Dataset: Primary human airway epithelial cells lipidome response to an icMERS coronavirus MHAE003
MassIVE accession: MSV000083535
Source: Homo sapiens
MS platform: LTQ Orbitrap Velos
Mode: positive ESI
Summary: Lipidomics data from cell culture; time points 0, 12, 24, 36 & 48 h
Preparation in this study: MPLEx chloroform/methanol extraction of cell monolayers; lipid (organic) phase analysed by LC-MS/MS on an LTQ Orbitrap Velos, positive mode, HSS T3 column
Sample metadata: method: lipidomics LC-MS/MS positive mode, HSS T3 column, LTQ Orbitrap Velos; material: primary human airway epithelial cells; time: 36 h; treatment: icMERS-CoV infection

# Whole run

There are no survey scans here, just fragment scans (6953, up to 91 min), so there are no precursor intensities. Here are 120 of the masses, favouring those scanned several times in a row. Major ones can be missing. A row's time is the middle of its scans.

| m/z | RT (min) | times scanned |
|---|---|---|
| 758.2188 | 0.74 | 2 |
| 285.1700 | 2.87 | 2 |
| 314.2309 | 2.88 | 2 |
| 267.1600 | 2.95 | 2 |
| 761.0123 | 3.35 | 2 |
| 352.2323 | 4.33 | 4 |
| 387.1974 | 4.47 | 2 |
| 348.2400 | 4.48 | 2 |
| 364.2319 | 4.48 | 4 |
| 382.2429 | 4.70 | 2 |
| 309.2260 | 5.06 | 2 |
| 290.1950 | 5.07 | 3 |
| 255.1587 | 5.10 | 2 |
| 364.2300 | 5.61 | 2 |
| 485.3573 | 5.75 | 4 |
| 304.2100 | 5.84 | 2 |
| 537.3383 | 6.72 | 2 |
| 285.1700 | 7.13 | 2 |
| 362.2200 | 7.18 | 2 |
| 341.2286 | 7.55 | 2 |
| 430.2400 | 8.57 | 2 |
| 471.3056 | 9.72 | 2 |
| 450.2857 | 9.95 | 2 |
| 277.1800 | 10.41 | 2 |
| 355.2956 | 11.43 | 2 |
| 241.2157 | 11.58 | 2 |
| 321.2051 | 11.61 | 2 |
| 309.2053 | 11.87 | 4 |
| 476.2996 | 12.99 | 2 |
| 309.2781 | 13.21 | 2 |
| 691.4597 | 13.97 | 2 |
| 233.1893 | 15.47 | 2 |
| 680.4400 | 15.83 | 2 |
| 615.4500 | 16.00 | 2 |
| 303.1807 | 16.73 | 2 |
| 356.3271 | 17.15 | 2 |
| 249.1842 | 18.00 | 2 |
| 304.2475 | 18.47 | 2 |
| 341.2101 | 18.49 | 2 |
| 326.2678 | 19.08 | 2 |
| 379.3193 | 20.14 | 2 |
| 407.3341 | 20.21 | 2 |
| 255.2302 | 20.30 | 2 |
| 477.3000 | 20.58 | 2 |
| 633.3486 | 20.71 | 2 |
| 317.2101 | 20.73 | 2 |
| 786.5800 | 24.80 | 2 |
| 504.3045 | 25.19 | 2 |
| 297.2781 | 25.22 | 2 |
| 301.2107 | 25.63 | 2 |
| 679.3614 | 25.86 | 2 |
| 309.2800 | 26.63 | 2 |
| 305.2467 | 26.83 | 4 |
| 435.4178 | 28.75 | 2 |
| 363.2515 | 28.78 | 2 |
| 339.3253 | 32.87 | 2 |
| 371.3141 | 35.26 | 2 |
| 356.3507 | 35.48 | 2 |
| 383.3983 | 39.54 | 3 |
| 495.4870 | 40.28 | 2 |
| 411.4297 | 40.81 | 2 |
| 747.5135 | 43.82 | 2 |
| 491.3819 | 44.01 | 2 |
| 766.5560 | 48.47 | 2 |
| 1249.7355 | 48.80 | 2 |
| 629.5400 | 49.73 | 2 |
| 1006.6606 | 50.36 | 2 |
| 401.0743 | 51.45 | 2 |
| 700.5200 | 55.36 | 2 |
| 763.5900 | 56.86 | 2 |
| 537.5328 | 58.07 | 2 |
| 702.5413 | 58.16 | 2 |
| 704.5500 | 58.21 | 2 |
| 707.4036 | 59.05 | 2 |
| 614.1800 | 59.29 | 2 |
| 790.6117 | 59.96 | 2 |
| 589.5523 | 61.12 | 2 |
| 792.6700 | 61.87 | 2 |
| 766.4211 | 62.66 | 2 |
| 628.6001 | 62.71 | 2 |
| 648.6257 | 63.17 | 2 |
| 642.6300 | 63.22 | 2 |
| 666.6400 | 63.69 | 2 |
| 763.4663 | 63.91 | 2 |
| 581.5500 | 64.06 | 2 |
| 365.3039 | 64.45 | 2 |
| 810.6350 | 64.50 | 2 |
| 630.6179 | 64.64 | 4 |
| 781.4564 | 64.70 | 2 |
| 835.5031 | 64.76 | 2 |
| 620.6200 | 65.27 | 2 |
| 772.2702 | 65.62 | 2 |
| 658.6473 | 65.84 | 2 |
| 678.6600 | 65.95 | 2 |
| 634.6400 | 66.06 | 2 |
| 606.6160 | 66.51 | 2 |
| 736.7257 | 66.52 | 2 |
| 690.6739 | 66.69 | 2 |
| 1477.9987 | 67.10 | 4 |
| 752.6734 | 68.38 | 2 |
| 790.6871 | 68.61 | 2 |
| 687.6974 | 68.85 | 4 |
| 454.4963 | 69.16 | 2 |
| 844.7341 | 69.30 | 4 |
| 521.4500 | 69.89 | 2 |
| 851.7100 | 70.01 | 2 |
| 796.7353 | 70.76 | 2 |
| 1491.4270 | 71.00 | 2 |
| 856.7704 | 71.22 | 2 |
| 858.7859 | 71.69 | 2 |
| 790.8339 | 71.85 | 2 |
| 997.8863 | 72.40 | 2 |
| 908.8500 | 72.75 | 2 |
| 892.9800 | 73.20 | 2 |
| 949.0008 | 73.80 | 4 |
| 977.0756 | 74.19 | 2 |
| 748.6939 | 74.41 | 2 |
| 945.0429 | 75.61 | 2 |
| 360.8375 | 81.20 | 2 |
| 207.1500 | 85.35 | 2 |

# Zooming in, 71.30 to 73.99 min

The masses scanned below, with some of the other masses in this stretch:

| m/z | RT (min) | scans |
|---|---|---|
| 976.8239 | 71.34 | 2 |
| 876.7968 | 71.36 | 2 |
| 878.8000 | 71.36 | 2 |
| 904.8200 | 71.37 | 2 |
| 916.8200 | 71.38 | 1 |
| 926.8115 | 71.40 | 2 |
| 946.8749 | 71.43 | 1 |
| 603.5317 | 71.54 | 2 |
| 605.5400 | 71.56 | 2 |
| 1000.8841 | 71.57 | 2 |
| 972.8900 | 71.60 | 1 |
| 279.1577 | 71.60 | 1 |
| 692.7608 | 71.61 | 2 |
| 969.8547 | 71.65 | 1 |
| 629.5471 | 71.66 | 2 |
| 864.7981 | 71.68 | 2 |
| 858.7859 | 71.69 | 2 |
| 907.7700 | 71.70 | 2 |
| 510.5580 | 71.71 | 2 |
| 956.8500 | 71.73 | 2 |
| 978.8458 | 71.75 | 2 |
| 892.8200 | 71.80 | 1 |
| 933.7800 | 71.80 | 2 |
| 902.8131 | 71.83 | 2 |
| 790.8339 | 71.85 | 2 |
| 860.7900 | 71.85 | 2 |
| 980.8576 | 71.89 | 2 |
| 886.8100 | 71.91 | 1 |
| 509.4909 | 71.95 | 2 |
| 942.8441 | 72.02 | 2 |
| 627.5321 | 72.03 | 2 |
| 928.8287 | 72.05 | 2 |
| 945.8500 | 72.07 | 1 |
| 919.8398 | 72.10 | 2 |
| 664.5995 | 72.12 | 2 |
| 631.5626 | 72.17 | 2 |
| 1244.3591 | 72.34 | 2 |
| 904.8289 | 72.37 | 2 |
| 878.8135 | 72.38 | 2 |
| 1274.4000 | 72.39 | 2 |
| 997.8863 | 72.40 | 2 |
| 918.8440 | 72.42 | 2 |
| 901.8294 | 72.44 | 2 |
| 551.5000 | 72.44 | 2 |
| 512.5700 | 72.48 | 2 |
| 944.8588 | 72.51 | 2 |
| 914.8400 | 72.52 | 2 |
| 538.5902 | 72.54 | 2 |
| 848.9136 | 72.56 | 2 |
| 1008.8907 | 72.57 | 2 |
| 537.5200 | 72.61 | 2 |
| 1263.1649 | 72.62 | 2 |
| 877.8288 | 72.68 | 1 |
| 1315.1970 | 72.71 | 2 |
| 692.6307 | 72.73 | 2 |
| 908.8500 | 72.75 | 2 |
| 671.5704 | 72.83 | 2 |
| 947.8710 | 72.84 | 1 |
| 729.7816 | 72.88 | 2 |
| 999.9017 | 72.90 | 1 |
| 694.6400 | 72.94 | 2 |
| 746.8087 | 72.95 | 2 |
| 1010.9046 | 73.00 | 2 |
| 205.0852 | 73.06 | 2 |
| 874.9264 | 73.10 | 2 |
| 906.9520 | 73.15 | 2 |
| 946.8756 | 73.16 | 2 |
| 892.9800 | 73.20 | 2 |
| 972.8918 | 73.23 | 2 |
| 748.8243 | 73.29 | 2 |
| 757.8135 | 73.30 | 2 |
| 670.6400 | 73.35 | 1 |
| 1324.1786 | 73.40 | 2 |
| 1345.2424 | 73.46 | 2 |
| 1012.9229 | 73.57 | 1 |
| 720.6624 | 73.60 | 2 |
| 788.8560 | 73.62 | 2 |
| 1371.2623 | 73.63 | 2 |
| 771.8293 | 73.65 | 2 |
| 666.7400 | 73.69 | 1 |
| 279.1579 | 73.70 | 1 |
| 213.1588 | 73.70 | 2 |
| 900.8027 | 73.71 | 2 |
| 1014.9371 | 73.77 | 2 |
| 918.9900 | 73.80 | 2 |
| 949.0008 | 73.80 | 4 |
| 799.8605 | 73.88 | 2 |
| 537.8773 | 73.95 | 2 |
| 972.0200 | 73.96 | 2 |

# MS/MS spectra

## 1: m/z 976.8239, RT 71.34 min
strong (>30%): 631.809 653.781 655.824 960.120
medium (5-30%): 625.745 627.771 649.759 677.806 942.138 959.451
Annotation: Ion formula C63H110NO6+; adduct and structure open. A better scan would help confirm this.

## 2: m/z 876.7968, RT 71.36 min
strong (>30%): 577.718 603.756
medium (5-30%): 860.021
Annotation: Tentative composition C55H106NO6+.

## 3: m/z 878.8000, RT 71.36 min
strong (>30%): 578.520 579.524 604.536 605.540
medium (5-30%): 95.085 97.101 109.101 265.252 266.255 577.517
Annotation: Tentative composition C55H106NO6+. What was isolated is the M+2 isotope of that ion.

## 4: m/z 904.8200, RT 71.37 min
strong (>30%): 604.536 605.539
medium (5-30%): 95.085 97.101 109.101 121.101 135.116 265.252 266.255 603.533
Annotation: Tentative composition C57H108NO6+. What was isolated is the M+2 isotope of that ion.

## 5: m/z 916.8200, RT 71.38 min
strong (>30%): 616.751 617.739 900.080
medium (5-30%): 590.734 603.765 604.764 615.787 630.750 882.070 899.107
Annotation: Tentative composition C58H108NO6+. What was isolated is the M+2 isotope of that ion.

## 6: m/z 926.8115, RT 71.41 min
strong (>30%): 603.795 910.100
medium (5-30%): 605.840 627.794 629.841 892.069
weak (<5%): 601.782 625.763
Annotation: Tentative composition C59H108NO6+.

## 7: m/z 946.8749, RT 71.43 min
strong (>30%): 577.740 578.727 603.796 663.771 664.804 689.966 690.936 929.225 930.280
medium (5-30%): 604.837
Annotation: Tentative composition C60H116NO6+.

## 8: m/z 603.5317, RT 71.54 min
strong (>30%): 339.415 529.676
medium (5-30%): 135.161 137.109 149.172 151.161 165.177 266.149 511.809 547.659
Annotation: Ion formula C39H71O4+; adduct and structure open. A better scan would help confirm this.

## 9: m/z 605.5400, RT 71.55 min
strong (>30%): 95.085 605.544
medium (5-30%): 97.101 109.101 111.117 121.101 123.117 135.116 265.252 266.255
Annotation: Tentative composition C39H71O4+.

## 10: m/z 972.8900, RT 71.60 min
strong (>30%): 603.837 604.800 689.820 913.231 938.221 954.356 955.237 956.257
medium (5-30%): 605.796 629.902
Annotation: Tentative composition C62H118NO6+.

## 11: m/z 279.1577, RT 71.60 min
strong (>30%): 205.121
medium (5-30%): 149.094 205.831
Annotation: Likely formula C16H22O4 ([M+H]+, ion C16H23O4+). Estimated probability 0.82.
Peak formulas, by exact mass: 205.121 C13H17O2+ (C3H6O2 lost)

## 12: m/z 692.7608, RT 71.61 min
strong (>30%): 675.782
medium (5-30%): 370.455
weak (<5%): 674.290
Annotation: Likely inorganic or metal-containing ion. A better scan would help confirm this. Estimated probability 0.78.

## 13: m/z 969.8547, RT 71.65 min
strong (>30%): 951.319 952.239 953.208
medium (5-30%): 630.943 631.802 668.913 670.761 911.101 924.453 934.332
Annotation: Tentative composition C61H113N2O6+. Another ion of the same compound would help confirm this. Much of the strong signal is not assigned to this ion.

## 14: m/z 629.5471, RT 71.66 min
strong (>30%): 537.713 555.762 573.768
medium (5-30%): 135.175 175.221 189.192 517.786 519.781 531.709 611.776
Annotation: Likely inorganic or metal-containing ion. Estimated probability 0.65.

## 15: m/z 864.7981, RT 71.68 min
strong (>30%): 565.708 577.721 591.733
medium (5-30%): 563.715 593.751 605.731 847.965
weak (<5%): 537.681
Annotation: Tentative composition C54H106NO6+. A better scan would help confirm this.

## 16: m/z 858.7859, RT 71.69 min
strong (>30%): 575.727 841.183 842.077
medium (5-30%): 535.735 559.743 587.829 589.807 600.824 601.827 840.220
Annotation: Tentative composition C55H104NO5+. A better scan would help confirm this.

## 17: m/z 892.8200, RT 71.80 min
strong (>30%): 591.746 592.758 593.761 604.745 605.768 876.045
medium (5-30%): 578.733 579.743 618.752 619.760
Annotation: Tentative composition C56H108NO6+. What was isolated is the M+2 isotope of that ion.

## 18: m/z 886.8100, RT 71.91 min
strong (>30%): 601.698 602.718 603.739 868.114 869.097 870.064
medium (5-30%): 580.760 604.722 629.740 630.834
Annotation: Tentative composition C57H106NO5+. What was isolated is the M+2 isotope of that ion.

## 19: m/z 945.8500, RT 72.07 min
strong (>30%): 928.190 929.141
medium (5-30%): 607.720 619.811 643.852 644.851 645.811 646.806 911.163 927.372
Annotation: Tentative composition C59H113N2O6+. Another ion of the same compound would help confirm this. Much of the strong signal is not assigned to this ion.

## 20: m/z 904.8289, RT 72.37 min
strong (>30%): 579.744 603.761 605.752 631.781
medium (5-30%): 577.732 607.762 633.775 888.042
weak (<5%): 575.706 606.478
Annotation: Tentative composition C57H110NO6+. A better scan would help confirm this.

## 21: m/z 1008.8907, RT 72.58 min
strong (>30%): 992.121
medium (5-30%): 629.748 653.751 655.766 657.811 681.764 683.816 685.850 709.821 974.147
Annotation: Tentative composition C65H118NO6+. Much of the strong signal is not assigned to this ion.

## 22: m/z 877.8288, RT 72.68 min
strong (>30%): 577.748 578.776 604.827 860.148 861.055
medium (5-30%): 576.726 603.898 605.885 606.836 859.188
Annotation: Tentative composition C55H109N2O5+. Another ion of the same compound would help confirm this.

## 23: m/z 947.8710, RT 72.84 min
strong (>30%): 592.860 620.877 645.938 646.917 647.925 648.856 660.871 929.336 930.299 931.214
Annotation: Tentative composition C59H115N2O6+. Another ion of the same compound would help confirm this.

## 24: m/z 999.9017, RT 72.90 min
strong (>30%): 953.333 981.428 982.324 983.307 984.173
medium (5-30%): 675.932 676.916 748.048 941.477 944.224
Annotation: Tentative composition C63H119N2O6+. Another ion of the same compound would help confirm this.

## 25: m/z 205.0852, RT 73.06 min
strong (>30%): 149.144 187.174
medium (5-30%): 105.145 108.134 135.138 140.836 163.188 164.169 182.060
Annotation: Ion formula C12H13O3+; adduct and structure open. A better scan would help confirm this. Much of the strong signal is not assigned to this ion.

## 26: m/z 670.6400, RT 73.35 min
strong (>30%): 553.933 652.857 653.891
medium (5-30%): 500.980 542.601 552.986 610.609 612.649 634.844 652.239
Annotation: Likely inorganic or metal-containing ion. Estimated probability 0.65.

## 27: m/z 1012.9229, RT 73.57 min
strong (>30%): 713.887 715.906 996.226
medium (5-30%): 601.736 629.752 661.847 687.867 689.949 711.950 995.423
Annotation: Tentative composition C65H122NO6+.

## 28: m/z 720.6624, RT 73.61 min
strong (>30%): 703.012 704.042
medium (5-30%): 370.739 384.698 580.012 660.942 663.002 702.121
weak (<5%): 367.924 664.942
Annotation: Tentative composition C49H86NO2+. A better scan would help confirm this.

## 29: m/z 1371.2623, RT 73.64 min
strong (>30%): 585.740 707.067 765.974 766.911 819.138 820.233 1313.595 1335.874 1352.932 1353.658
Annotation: Tentative composition C94H164NO4+. Another ion of the same compound would help confirm this.

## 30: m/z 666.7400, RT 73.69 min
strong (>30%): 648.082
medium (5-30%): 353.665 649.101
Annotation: Likely inorganic or metal-containing ion. A better scan would help confirm this. Estimated probability 0.73.

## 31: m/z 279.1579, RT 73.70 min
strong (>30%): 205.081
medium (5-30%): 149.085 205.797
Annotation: Tentative composition C16H23O4+. Much of the strong signal is not assigned to this ion.

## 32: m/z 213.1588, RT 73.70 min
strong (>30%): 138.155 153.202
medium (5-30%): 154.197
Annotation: Tentative composition C11H21N2O2+. Much of the strong signal is not assigned to this ion.

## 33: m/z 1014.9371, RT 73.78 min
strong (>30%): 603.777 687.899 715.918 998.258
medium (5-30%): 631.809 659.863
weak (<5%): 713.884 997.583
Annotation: Tentative composition C65H124NO6+. A better scan would help confirm this.

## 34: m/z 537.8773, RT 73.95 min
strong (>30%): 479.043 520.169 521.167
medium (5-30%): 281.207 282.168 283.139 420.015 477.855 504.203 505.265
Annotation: Likely inorganic or metal-containing ion. A better scan would help confirm this. Estimated probability 0.78.

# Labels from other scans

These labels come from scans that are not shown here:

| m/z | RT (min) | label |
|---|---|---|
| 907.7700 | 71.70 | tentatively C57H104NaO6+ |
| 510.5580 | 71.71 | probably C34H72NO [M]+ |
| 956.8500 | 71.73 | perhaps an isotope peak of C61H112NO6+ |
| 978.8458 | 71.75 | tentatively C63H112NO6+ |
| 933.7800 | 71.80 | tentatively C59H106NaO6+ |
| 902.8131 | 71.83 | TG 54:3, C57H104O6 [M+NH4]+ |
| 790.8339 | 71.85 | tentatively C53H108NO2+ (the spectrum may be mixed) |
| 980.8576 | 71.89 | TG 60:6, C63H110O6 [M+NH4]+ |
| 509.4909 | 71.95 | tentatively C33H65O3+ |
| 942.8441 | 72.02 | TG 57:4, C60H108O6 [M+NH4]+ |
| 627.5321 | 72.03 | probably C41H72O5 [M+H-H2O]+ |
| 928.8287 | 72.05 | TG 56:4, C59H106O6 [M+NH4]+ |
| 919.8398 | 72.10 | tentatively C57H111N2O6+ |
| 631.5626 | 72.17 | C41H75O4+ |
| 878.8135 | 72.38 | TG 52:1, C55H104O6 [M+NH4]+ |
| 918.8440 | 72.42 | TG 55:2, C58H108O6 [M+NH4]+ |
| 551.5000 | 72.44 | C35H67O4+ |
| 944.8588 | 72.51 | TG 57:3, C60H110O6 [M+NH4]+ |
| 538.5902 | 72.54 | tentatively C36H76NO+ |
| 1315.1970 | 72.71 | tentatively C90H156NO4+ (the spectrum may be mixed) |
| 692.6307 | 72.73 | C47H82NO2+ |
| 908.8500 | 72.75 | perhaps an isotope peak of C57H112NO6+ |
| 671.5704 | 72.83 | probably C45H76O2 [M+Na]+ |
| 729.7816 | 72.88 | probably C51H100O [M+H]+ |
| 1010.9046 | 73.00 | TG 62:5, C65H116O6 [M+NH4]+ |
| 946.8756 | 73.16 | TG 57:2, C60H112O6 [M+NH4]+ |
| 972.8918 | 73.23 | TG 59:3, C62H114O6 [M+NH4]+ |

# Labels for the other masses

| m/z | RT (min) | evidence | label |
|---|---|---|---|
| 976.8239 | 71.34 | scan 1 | probably C63H110NO6+ |
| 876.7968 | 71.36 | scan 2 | tentatively C55H106NO6+ |
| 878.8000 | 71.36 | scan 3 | perhaps an isotope peak of C55H106NO6+ |
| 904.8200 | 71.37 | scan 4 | perhaps an isotope peak of C57H108NO6+ |
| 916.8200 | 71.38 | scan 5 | perhaps an isotope peak of C58H108NO6+ |
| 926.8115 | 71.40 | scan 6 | tentatively C59H108NO6+ |
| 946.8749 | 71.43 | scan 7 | tentatively C60H116NO6+ |
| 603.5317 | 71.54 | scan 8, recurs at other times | probably C39H71O4+ (perhaps background, or a peak's tail) |
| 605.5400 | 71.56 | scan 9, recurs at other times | perhaps an isotope peak of C39H71O4+ (perhaps background, or a peak's tail) |
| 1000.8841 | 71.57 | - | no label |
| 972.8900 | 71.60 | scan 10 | tentatively C62H118NO6+ |
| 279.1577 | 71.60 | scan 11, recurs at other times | probably C16H22O4 [M+H]+ (perhaps background, or a peak's tail) |
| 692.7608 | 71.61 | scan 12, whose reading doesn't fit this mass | no label |
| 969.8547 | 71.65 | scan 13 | tentatively C61H113N2O6+ (the spectrum may be mixed) |
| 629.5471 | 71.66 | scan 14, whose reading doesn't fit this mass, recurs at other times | no label (perhaps background, or a peak's tail) |
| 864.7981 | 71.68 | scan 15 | tentatively C54H106NO6+ |
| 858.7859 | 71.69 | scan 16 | tentatively C55H104NO5+ |
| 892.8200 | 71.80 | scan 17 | perhaps an isotope peak of C56H108NO6+ |
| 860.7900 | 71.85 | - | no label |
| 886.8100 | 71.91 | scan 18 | perhaps an isotope peak of C57H106NO5+ |
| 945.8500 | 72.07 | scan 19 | tentatively C59H113N2O6+ (the spectrum may be mixed) |
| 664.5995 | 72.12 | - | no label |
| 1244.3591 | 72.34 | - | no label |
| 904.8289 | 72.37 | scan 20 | tentatively C57H110NO6+ |
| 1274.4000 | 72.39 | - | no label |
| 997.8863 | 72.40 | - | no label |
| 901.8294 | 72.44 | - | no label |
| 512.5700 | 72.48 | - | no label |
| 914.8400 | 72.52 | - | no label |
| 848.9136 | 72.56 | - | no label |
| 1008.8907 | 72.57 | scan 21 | tentatively C65H118NO6+ (the spectrum may be mixed) |
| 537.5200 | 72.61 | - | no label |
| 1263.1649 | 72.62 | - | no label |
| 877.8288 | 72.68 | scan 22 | tentatively C55H109N2O5+ |
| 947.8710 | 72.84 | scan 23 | tentatively C59H115N2O6+ |
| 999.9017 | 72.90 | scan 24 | tentatively C63H119N2O6+ |
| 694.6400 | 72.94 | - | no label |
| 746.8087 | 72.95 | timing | probably [M+NH4]+ of the molecule that gives 729.7816 (C51H100O) |
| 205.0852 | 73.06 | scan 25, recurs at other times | probably C12H13O3+ (the spectrum may be mixed) (perhaps background, or a peak's tail) |
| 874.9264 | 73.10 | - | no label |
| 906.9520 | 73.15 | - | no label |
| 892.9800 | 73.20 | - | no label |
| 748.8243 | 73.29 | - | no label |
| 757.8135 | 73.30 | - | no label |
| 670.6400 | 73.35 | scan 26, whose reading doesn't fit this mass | no label |
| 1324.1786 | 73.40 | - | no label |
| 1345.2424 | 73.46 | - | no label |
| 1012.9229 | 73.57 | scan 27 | tentatively C65H122NO6+ |
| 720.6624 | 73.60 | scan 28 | tentatively C49H86NO2+ |
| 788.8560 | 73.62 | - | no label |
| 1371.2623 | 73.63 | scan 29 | tentatively C94H164NO4+ |
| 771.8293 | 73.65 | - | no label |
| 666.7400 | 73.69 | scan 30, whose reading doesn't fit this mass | no label |
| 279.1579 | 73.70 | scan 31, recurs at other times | tentatively C16H23O4+ (the spectrum may be mixed) (perhaps background, or a peak's tail) |
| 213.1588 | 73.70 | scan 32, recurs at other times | tentatively C11H21N2O2+ (the spectrum may be mixed) (perhaps background, or a peak's tail) |
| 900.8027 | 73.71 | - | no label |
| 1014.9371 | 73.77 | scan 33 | tentatively C65H124NO6+ |
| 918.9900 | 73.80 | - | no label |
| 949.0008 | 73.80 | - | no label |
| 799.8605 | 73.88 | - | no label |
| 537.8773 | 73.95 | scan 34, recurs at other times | probably an inorganic or metal-containing ion (perhaps background, or a peak's tail) |
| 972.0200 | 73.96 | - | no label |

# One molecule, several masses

- At 72.88 min, 2 masses probably come from one molecule, C51H100O: 729.7816 [M+H]+ and 746.8087 [M+NH4]+.